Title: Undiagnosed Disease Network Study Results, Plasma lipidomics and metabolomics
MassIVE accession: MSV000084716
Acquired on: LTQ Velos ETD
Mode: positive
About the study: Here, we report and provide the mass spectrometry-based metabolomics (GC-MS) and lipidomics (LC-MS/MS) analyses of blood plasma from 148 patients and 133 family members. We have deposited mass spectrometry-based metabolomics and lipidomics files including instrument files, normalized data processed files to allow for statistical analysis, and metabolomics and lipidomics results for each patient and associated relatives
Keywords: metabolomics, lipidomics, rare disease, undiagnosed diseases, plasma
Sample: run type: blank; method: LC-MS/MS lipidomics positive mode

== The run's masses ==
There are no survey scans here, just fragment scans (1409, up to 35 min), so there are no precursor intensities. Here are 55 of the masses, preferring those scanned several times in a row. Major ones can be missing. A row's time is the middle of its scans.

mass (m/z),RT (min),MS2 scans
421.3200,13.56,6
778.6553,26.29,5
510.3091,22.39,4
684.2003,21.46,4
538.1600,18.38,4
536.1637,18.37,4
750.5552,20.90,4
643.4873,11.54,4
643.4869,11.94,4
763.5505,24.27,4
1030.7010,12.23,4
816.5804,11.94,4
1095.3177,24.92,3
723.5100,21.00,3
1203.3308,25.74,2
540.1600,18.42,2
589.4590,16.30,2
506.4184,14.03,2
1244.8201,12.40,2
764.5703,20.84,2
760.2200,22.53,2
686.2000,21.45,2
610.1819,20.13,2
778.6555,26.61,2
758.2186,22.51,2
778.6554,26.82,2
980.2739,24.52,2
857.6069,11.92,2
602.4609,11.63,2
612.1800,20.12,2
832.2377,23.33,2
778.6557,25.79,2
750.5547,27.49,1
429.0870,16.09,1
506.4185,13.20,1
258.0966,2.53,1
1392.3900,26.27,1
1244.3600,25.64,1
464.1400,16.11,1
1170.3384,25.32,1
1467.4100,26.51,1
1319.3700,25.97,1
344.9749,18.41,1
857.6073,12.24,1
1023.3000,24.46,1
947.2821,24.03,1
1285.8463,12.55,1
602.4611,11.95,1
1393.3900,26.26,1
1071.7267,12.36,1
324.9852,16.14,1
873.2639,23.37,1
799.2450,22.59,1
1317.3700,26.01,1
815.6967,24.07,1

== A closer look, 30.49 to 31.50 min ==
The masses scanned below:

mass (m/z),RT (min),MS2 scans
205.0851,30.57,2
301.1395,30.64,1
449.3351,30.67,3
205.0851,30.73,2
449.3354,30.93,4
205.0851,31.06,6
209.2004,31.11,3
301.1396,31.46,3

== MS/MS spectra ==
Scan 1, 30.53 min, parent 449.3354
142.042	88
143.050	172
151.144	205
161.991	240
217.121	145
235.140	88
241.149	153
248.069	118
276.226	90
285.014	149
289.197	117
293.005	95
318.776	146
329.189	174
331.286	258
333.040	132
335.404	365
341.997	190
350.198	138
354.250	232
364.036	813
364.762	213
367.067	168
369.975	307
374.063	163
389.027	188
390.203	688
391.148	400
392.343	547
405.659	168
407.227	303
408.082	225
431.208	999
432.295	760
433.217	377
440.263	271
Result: Ion formula probably C26H45N2O4+. A better scan would help confirm this.

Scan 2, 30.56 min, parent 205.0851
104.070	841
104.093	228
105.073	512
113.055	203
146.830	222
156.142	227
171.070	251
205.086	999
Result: Ion formula probably C12H13O3+. A better scan would help confirm this.

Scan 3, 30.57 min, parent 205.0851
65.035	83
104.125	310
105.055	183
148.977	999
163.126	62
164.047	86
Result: Ion formula probably C12H13O3+. A better scan would help confirm this. Much of the strong signal is not assigned to this ion.

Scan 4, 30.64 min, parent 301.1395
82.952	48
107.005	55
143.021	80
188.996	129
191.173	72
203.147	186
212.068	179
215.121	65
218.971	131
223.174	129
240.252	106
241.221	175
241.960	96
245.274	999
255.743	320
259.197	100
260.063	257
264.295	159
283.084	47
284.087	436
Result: Ion formula probably C16H22NaO4+. A better scan would help confirm this.

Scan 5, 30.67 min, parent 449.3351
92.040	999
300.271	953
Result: Ion formula probably C26H45N2O4+. A better scan would help confirm this.

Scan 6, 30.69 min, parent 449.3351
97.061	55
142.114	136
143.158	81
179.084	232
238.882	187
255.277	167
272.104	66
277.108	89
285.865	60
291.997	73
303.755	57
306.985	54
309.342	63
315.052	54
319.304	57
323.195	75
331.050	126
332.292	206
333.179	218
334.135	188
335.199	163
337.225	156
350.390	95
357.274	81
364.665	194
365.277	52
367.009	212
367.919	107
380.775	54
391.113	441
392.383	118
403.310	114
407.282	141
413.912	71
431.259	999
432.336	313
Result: Ion formula probably C26H45N2O4+. A better scan would help confirm this.

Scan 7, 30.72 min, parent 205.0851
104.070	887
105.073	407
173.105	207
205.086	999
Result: Ion formula probably C12H13O3+. A better scan would help confirm this.

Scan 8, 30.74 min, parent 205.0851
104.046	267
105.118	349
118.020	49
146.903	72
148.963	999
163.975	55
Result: Ion formula probably C12H13O3+. A better scan would help confirm this. Much of the strong signal is not assigned to this ion.

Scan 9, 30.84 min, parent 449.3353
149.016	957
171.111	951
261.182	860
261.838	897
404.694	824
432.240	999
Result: Ion formula probably C26H45N2O4+. A better scan would help confirm this.

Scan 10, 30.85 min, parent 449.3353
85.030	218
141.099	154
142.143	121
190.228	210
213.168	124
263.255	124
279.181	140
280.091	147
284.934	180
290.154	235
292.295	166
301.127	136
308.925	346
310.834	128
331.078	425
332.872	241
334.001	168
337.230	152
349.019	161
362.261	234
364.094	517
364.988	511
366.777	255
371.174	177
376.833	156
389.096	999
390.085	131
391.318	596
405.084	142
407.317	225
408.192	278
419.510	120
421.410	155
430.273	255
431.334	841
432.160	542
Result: Ion formula probably C26H45N2O4+. A better scan would help confirm this.

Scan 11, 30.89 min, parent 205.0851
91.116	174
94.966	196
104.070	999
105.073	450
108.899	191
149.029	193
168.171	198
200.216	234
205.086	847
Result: Ion formula probably C12H13O3+. A better scan would help confirm this.

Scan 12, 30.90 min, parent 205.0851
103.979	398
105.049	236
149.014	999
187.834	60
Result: Ion formula probably C12H13O3+. A better scan would help confirm this. Much of the strong signal is not assigned to this ion.

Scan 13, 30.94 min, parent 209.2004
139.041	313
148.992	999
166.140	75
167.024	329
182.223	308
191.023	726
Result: Reads as siloxane background ion. A better scan would help confirm this.

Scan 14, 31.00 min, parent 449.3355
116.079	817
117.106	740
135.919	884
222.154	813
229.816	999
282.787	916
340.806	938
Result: Ion formula probably C26H45N2O4+. A better scan would help confirm this.

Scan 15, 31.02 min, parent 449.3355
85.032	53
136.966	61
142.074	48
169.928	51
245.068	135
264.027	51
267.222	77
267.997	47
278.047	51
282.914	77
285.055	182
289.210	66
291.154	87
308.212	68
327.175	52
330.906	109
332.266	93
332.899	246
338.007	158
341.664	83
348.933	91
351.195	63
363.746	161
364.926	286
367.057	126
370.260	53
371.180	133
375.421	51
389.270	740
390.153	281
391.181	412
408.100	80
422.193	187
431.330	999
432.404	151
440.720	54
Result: Ion formula probably C26H45N2O4+.

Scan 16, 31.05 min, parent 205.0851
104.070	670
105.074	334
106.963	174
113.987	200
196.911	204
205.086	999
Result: Ion formula probably C12H13O3+. A better scan would help confirm this.

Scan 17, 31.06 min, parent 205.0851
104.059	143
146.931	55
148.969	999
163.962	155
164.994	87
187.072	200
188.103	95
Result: Ion formula probably C12H13O3+. A better scan would help confirm this. Much of the strong signal is not assigned to this ion.

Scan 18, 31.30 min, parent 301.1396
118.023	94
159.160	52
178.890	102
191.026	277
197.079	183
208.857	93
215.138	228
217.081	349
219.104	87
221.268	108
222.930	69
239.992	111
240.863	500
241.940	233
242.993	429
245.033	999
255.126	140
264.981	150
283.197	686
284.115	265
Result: Ion formula probably C16H22NaO4+. A better scan would help confirm this.

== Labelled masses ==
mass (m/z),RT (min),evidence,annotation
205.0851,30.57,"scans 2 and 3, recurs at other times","tentatively C12H13O3+ (perhaps background, or a peak's tail)"
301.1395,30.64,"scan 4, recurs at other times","tentatively C16H22NaO4+ (perhaps background, or a peak's tail)"
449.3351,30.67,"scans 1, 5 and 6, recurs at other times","tentatively C26H45N2O4+ (perhaps background, or a peak's tail)"
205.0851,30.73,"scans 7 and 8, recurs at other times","tentatively C12H13O3+ (perhaps background, or a peak's tail)"
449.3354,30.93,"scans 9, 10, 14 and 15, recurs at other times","tentatively C26H45N2O4+ (perhaps background, or a peak's tail)"
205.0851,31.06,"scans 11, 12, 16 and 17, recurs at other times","tentatively C12H13O3+ (perhaps background, or a peak's tail)"
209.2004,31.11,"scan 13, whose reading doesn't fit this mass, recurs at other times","not assigned (perhaps background, or a peak's tail)"
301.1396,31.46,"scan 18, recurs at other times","tentatively C16H22NaO4+ (perhaps background, or a peak's tail)"